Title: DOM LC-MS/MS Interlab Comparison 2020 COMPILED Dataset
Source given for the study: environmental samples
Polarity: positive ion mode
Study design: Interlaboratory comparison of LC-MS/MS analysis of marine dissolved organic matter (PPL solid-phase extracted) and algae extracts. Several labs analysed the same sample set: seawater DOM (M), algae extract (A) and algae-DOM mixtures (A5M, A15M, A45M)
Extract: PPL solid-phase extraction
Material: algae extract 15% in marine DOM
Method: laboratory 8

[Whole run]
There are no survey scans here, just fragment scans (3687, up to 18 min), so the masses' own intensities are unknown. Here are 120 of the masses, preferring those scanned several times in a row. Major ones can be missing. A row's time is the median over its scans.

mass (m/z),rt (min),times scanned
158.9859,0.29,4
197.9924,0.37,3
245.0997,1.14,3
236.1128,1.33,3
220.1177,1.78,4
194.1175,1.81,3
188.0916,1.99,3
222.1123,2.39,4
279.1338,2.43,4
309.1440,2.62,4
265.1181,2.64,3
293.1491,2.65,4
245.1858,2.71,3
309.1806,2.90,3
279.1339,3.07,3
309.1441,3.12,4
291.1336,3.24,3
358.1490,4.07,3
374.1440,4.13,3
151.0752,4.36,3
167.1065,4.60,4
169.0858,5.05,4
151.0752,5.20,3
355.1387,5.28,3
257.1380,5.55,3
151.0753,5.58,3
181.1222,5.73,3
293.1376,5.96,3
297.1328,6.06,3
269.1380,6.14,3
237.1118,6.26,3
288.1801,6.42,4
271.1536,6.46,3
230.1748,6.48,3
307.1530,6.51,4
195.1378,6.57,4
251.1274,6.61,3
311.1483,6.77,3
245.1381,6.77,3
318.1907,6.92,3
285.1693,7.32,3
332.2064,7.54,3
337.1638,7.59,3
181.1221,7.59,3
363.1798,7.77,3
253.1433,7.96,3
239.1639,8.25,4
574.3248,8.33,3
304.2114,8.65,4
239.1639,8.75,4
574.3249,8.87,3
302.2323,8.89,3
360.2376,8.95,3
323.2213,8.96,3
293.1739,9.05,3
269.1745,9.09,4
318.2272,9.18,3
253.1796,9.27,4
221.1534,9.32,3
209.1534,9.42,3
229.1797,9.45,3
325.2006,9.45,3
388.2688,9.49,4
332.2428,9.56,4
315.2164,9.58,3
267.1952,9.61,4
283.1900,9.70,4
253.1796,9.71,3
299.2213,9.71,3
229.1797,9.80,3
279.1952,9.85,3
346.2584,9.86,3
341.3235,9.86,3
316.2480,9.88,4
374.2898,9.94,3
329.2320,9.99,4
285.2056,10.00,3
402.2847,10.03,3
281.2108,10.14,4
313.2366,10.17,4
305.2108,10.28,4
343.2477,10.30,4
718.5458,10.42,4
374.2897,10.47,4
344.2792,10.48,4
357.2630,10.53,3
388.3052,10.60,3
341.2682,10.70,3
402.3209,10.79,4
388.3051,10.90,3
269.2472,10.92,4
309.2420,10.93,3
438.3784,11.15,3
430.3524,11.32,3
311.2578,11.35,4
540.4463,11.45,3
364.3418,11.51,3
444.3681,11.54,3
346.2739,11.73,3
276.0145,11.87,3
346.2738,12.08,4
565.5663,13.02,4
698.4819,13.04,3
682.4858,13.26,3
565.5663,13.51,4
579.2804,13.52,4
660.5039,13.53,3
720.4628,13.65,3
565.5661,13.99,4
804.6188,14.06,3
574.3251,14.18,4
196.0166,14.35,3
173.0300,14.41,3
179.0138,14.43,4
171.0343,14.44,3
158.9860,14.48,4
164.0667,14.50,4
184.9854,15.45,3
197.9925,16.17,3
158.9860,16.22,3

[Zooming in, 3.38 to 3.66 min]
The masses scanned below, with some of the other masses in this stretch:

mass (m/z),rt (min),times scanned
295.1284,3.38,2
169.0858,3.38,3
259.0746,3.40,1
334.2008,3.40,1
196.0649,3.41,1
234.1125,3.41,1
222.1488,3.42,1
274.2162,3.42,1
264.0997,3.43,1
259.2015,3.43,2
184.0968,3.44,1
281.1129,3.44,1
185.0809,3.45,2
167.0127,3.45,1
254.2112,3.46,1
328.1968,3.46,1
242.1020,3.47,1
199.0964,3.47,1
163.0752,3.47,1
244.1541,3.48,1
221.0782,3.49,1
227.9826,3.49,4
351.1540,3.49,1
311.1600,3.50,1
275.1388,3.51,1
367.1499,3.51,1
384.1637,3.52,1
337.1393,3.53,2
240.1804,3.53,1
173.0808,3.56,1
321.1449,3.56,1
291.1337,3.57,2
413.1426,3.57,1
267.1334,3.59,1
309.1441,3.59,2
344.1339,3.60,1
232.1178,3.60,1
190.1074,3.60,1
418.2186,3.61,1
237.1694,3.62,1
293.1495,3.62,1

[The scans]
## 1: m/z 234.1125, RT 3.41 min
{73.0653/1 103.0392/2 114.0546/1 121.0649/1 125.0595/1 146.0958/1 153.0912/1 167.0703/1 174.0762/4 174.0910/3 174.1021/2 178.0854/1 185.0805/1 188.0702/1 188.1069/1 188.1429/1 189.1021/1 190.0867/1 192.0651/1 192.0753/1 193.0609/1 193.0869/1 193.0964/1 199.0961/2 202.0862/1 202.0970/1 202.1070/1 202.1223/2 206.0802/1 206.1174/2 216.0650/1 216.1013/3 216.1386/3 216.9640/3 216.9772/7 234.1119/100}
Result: Ion formula C13H16NO3+; adduct and structure open. A better scan would help confirm this.

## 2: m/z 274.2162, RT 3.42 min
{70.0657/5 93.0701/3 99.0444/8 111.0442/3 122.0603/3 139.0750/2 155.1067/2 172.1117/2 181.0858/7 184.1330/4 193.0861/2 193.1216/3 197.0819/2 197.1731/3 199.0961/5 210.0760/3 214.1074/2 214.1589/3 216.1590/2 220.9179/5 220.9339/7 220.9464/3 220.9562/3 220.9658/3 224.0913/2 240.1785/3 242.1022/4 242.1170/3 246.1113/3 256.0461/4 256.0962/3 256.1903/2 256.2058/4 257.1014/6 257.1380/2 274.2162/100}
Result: Losses from the precursor: H2O to 256.2058. Fragments with one fitting formula: 122.0603 C7H8NO+, 93.0701 C7H9+. No confident formula. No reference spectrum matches.

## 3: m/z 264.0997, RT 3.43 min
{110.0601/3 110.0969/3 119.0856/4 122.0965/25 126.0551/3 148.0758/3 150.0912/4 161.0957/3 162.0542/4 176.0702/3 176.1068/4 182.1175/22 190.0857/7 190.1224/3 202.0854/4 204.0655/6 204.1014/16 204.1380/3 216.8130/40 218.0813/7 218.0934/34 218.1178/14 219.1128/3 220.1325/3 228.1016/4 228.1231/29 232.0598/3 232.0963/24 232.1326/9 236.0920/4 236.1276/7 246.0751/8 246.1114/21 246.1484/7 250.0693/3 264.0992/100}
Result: Losses from the precursor: HCl to 228.1231. Fragments with one fitting formula: 150.0912 C9H12NO+, 126.0551 C6H8NO2+, 122.0965 C8H12N+, 119.0856 C9H11+, 110.0969 C7H12N+, 110.0601 C6H8NO+. No confident formula. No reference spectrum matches.

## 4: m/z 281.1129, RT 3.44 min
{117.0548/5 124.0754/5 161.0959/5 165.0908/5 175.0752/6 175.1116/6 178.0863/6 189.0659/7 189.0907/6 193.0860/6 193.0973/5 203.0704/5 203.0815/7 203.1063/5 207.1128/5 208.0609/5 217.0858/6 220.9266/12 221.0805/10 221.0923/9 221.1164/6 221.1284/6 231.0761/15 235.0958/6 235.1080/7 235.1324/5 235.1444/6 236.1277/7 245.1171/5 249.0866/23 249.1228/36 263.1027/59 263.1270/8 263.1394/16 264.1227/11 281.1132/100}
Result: Ion formula C13H17N2O5+; adduct and structure open.
Annotated peaks: 117.0548 C5H9O3+; 124.0754 C7H10NO+; 161.0959 C11H13O+; 165.0908 C10H13O2+; 175.0752 C11H11O2+; 175.1116 C12H15O+; 178.0863 C10H12NO2+; 189.0659 C10H9N2O2+ (loss of C3H8O3); 189.0907 C12H13O2+ (loss of CH4N2O3); 193.0860 C11H13O3+ (loss of C2H4N2O2); 193.0973 C10H13N2O2+ (loss of C3H4O3); 203.0704 C12H11O3+ (loss of CH6N2O2); 203.0815 C11H11N2O2+ (loss of C2H6O3); 207.1128 C11H15N2O2+ (loss of C2H2O3); 208.0609 C10H10NO4+ (loss of C3H7NO); 221.0805 C12H13O4+ (loss of CH4N2O); 221.0923 C11H13N2O3+ (loss of C2H4O2); 231.0761 C12H11N2O3+; 235.1080 C12H15N2O3+ (loss of CH2O2); 249.0866 C12H13N2O4+ (loss of CH4O); 263.1027 C13H15N2O4+ (loss of H2O); 281.1132 C13H17N2O5+ (precursor)

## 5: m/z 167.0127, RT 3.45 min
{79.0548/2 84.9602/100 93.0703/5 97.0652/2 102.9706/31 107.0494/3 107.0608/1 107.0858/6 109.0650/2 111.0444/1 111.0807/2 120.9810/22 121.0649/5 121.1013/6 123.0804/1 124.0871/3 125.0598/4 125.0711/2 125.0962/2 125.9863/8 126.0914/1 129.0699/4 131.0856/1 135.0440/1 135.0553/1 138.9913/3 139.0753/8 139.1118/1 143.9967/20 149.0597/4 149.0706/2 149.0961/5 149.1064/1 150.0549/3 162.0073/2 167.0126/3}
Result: Reads as inorganic or metal-containing ion.

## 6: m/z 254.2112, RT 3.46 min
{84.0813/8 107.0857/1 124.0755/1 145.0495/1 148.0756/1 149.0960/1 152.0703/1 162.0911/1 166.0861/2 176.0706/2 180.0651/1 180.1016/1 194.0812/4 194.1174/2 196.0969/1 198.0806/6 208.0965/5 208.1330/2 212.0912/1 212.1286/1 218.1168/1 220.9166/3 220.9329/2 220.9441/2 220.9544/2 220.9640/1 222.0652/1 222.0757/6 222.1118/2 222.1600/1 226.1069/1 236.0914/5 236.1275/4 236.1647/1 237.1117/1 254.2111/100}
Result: Best ion formula, uncertain: C15H28NO2+.

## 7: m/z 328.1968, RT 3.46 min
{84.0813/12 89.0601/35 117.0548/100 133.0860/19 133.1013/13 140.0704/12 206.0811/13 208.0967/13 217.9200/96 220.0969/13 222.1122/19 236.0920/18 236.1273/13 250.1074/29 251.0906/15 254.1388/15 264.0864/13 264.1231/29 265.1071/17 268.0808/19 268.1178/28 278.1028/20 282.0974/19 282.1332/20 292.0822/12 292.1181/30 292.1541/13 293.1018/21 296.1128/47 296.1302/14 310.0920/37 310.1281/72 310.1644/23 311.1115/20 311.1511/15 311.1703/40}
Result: Losses from the precursor: NH3 to 311.1703. Fragments with one fitting formula: 133.0860 C6H13O3+, 117.0548 C5H9O3+, 89.0601 C4H9O2+, 84.0813 C5H10N+. No confident formula. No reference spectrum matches.

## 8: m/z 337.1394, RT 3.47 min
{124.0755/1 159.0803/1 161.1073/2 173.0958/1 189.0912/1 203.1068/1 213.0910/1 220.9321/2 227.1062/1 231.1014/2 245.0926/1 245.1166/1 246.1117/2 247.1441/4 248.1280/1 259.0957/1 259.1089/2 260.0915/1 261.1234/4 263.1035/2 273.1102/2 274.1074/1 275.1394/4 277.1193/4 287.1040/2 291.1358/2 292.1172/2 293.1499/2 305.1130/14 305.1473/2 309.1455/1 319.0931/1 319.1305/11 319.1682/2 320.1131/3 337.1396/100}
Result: Ion formula C16H21N2O6+; adduct and structure open.
Annotated peaks: 124.0755 C7H10NO+; 159.0803 C11H11O+; 161.1073 C10H13N2+; 173.0958 C12H13O+; 189.0912 C12H13O2+; 203.1068 C13H15O2+; 213.0910 C14H13O2+; 227.1062 C15H15O2+; 231.1014 C14H15O3+; 245.0926 C13H13N2O3+ (loss of C3H8O3); 247.1441 C14H19N2O2+ (loss of C2H2O4); 248.1280 C14H18NO3+ (loss of C2H3NO3); 259.1089 C14H15N2O3+ (loss of C2H6O3); 260.0915 C14H14NO4+ (loss of C2H7NO2); 261.1234 C14H17N2O3+ (loss of C2H4O3); 263.1035 C13H15N2O4+ (loss of C3H6O2); 274.1074 C15H16NO4+ (loss of CH5NO2); 275.1394 C15H19N2O3+ (loss of CH2O3); 277.1193 C14H17N2O4+ (loss of C2H4O2); 287.1040 C15H15N2O4+; 293.1499 C15H21N2O4+ (loss of CO2); 305.1130 C15H17N2O5+ (loss of CH4O); 309.1455 C15H21N2O5+ (loss of CO); 320.1131 C16H18NO6+ (loss of NH3); 337.1396 C16H21N2O6+ (precursor)

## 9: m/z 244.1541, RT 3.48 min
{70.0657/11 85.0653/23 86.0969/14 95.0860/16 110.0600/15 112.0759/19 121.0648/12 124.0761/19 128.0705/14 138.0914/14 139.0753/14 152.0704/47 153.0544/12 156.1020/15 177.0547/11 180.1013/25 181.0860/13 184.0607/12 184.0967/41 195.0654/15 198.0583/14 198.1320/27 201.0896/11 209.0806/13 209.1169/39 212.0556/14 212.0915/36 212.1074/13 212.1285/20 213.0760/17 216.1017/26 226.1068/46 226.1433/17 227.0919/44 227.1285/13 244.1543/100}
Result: Best ion formula, uncertain: C12H22NO4+.
Annotated peaks: 70.0657 C4H8N+; 85.0653 C5H9O+; 86.0969 C5H12N+; 95.0860 C7H11+; 110.0600 C6H8NO+; 112.0759 C6H10NO+; 121.0648 C8H9O+; 124.0761 C7H10NO+; 128.0705 C6H10NO2+; 138.0914 C8H12NO+; 139.0753 C8H11O2+; 156.1020 C8H14NO2+ (loss of C4H8O2); 180.1013 C10H14NO2+; 181.0860 C10H13O3+; 184.0967 C9H14NO3+ (loss of C3H8O); 209.1169 C12H17O3+ (loss of H2O + NH3); 212.1285 C11H18NO3+ (loss of CH4O); 226.1433 C12H20NO3+ (loss of H2O); 227.1285 C12H19O4+ (loss of NH3); 244.1543 C12H22NO4+ (precursor)

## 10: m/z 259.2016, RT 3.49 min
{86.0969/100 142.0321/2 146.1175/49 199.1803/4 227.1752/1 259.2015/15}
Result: [M+H]+ of C13H26N2O3; probably Leu-leu-ome, COC(=O)C(CC(C)C)NC(=O)C(N)CC(C)C or a near isomer.
Annotated peaks: 86.0969 C5H12N+; 146.1175 C7H16NO2+; 199.1803 C11H23N2O+ (loss of C2H4O2); 259.2015 C13H27N2O3+ (precursor)
Possible structures for C13H26N2O3 [M+H]+ (probability): Leu-leu-ome, COC(=O)C(CC(C)C)NC(=O)C(N)CC(C)C, p=0.26; other, p=0.74

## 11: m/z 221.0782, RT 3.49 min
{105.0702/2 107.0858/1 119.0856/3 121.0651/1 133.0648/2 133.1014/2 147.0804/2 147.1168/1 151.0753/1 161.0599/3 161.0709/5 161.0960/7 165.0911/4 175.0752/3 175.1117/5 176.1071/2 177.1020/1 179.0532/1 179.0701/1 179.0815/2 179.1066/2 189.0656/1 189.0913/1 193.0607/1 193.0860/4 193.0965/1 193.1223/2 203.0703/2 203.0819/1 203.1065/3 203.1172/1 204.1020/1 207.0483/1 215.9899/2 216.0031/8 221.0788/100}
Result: Ion formula C10H14NaO4+; adduct and structure open. Another ion of the same compound would help confirm this.

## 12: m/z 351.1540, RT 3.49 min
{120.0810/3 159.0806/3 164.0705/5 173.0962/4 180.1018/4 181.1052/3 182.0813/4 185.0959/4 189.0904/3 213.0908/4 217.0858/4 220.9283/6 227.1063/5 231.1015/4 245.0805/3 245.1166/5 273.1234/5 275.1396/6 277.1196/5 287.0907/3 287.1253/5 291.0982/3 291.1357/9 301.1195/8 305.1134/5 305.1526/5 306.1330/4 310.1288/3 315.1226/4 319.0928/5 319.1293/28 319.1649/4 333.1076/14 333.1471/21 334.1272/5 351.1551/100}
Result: Best ion formula, uncertain: C17H23N2O6+. A better scan would help confirm this.
Annotated peaks: 120.0810 C8H10N+; 159.0806 C11H11O+; 164.0705 C9H10NO2+; 173.0962 C12H13O+; 180.1018 C10H14NO2+; 182.0813 C9H12NO3+; 185.0959 C13H13O+; 189.0904 C12H13O2+; 213.0908 C14H13O2+; 217.0858 C13H13O3+; 227.1063 C15H15O2+; 231.1015 C14H15O3+; 245.0805 C14H13O4+; 273.1234 C15H17N2O3+ (loss of C2H6O3); 275.1396 C15H19N2O3+ (loss of C2H4O3); 277.1196 C14H17N2O4+ (loss of C3H6O2); 291.0982 C14H15N2O5+ (loss of C3H8O); 301.1195 C16H17N2O4+; 305.1134 C15H17N2O5+ (loss of C2H6O); 310.1288 C15H20NO6+ (loss of C2H3N); 319.1293 C16H19N2O5+ (loss of CH4O); 351.1551 C17H23N2O6+ (precursor)
Possible structures for C17H22N2O6 [M+H]+ (probability): NC1C2C(CC(=O)O)OCC=C3CN4CCC1(C(=O)C(=O)O)C4CC32, p=0.24; COCCNC(=O)c1c(-c2ccc(OC)c(OC)c2)noc1C(C)O, p=0.07; other, p=0.69

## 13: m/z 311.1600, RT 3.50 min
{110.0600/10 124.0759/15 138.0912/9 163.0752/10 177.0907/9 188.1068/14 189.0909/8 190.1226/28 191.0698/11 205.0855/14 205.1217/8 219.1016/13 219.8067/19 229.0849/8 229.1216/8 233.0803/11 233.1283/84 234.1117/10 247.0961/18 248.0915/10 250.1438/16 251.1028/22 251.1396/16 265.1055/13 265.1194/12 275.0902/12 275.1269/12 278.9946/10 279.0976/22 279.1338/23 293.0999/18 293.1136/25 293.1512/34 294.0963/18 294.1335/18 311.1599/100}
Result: Ion formula C15H23N2O5+; adduct and structure open. Another ion of the same compound would help confirm this.
Annotated peaks: 110.0600 C6H8NO+; 124.0759 C7H10NO+; 138.0912 C8H12NO+; 163.0752 C10H11O2+; 177.0907 C11H13O2+; 188.1068 C12H14NO+; 189.0909 C12H13O2+; 190.1226 C12H16NO+; 191.0698 C11H11O3+; 205.0855 C12H13O3+; 205.1217 C13H17O2+; 219.1016 C13H15O3+ (loss of C2H8N2O2); 233.0803 C13H13O4+; 233.1283 C13H17N2O2+ (loss of C2H6O3); 247.0961 C14H15O4+; 248.0915 C13H14NO4+; 250.1438 C14H20NO3+ (loss of CH3NO2); 251.1028 C12H15N2O4+ (loss of C3H8O); 251.1396 C13H19N2O3+ (loss of C2H4O2); 265.1194 C13H17N2O4+ (loss of C2H6O); 279.1338 C14H19N2O4+ (loss of CH4O); 294.1335 C15H20NO5+ (loss of NH3); 311.1599 C15H23N2O5+ (precursor)

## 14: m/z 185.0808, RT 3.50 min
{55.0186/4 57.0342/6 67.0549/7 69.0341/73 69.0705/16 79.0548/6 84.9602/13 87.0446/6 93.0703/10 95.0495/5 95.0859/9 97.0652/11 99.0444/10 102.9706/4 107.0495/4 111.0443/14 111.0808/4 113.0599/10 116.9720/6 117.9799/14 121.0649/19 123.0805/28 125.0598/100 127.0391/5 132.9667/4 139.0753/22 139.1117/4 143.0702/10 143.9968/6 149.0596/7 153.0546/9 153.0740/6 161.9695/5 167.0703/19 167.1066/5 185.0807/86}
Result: Ion C9H13O4+, likely [M+H]+ of C9H12O4; structure open.
Annotated peaks: 55.0186 C3H3O+; 57.0342 C3H5O+; 67.0549 C5H7+; 69.0341 C4H5O+; 69.0705 C5H9+; 79.0548 C6H7+; 87.0446 C4H7O2+ (loss of C5H6O2); 93.0703 C7H9+ (loss of C2H4O4); 95.0495 C6H7O+ (loss of C3H6O3); 95.0859 C7H11+ (loss of C2H2O4); 97.0652 C6H9O+ (loss of C3H4O3); 99.0444 C5H7O2+ (loss of C4H6O2); 107.0495 C7H7O+ (loss of C2H6O3); 111.0443 C6H7O2+ (loss of C3H6O2); 111.0808 C7H11O+ (loss of C2H2O3); 113.0599 C6H9O2+ (loss of C3H4O2); 121.0649 C8H9O+ (loss of CH2O2 + H2O); 123.0805 C8H11O+ (loss of CH2O3); 125.0598 C7H9O2+ (loss of C2H4O2); 127.0391 C6H7O3+ (loss of C3H6O); 139.0753 C8H11O2+ (loss of CH2O2); 143.0702 C7H11O3+ (loss of C2H2O); 149.0596 C9H9O2+ (loss of 2 H2O); 153.0546 C8H9O3+ (loss of CH4O); 167.0703 C9H11O3+ (loss of H2O); 185.0807 C9H13O4+ (precursor)

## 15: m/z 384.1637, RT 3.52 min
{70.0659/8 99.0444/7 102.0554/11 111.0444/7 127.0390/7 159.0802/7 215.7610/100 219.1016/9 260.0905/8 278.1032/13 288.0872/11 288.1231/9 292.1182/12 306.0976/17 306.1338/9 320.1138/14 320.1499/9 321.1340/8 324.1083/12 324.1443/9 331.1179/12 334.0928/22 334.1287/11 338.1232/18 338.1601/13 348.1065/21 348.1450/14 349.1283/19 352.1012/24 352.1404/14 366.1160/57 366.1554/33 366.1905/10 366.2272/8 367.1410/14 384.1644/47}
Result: Losses from the precursor: H2O + NH3 to 349.1283, CH2O2 to 338.1601, C2H6O to 338.1232. Fragments with one fitting formula: 127.0390 C6H7O3+, 111.0444 C6H7O2+, 102.0554 C4H8NO2+, 99.0444 C5H7O2+. No confident formula. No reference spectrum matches.

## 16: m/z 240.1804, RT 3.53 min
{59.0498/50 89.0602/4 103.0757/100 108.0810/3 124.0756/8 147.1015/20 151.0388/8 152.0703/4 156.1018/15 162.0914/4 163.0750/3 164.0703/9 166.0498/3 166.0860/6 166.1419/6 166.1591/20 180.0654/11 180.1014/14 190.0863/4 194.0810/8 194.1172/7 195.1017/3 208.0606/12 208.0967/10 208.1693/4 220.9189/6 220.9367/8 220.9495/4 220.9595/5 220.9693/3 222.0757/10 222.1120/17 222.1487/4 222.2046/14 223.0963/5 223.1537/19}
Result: [M+NH4]+ of C10H22O5, probably Tetraglyme, COCCOCCOCCOCCOC.
Annotated peaks: 59.0498 C3H7O+; 89.0602 C4H9O2+ from *COCCOC; 103.0757 C5H11O2+ from *CCOCCOC; 147.1015 C7H15O3+ from *CCOCCOCCOC; 156.1018 C8H14NO2+; 223.1537 C10H23O5+ (loss of NH3)
Possible structures for C10H22O5 [M+NH4]+ (probability): Tetraglyme, COCCOCCOCCOCCOC, p=0.86; other, p=0.14

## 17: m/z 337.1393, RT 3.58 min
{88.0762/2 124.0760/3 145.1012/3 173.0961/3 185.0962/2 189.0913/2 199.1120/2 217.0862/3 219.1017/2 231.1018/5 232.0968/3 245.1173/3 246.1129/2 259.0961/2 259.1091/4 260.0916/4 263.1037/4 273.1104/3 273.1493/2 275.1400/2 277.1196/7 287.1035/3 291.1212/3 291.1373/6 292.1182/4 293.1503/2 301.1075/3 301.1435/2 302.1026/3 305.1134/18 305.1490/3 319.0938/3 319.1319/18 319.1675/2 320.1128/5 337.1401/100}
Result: Ion C16H21N2O6+, likely [M+H]+ of C16H20N2O6; structure open.
Annotated peaks: 88.0762 C4H10NO+; 124.0760 C7H10NO+; 145.1012 C11H13+; 173.0961 C12H13O+; 185.0962 C13H13O+; 189.0913 C12H13O2+; 199.1120 C14H15O+; 217.0862 C13H13O3+; 219.1017 C13H15O3+; 231.1018 C14H15O3+; 232.0968 C13H14NO3+; 245.1173 C15H17O3+ (loss of CH4N2O3); 246.1129 C14H16NO3+ (loss of C2H5NO3); 259.0961 C15H15O4+ (loss of CH6N2O2); 259.1091 C14H15N2O3+ (loss of C2H6O3); 260.0916 C14H14NO4+ (loss of C2H7NO2); 263.1037 C13H15N2O4+ (loss of C3H6O2); 275.1400 C15H19N2O3+ (loss of CH2O3); 277.1196 C14H17N2O4+ (loss of C2H4O2); 287.1035 C15H15N2O4+; 292.1182 C15H18NO5+ (loss of CH3NO); 293.1503 C15H21N2O4+ (loss of CO2); 302.1026 C16H16NO5+ (loss of H2O + NH3); 305.1134 C15H17N2O5+ (loss of CH4O); 320.1128 C16H18NO6+ (loss of NH3); 337.1401 C16H21N2O6+ (precursor)

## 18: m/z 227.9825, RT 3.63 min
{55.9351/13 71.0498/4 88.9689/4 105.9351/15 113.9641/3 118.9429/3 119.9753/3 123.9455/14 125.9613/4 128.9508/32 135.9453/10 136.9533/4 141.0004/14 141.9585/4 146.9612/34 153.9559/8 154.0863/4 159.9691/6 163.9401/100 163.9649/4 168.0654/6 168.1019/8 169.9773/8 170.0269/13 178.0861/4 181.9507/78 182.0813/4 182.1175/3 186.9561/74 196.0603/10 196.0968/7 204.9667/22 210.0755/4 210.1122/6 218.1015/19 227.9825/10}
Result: Reads as inorganic or metal-containing ion.

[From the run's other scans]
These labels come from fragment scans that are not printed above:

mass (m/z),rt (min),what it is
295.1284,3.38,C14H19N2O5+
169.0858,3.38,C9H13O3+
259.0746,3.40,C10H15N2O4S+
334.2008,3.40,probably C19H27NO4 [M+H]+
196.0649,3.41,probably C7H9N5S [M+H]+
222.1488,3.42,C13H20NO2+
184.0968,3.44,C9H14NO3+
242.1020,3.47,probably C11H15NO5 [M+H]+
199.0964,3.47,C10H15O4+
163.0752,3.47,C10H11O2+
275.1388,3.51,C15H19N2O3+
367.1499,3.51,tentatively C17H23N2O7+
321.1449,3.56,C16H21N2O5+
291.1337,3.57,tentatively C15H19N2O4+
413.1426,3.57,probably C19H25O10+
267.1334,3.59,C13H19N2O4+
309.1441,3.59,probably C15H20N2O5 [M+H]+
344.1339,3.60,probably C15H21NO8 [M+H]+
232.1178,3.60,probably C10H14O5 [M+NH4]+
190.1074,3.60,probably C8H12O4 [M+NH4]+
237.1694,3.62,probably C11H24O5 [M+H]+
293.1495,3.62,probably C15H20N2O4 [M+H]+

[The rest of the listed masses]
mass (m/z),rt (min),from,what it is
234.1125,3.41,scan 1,probably C13H16NO3+
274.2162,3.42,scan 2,unlabelled
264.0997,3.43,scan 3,unlabelled
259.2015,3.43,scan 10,"likely Leu-leu-ome or an isomer, C13H26N2O3 [M+H]+"
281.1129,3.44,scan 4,C13H17N2O5+
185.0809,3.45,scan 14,probably C9H12O4 [M+H]+
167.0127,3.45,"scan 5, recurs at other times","probably an inorganic or metal-containing ion (perhaps background, or a peak's tail)"
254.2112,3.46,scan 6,tentatively C15H28NO2+
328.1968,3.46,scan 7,unlabelled
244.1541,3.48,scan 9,tentatively C12H22NO4+
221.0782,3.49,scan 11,probably C10H14NaO4+
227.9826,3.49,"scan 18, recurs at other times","probably an inorganic or metal-containing ion (perhaps background, or a peak's tail)"
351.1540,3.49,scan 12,tentatively C17H23N2O6+
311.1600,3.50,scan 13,probably C15H23N2O5+
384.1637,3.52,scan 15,unlabelled
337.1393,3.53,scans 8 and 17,probably C16H20N2O6 [M+H]+
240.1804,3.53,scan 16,"likely Tetraglyme, C10H22O5 [M+NH4]+, usually a lab contaminant"
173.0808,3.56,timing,probably [M+H]+ of the molecule that gives 190.1074 (C8H12O4)
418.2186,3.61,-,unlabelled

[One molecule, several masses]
- At 3.60 min, 2 masses probably come from one molecule, C8H12O4: 190.1074 [M+NH4]+ and 173.0808 [M+H]+.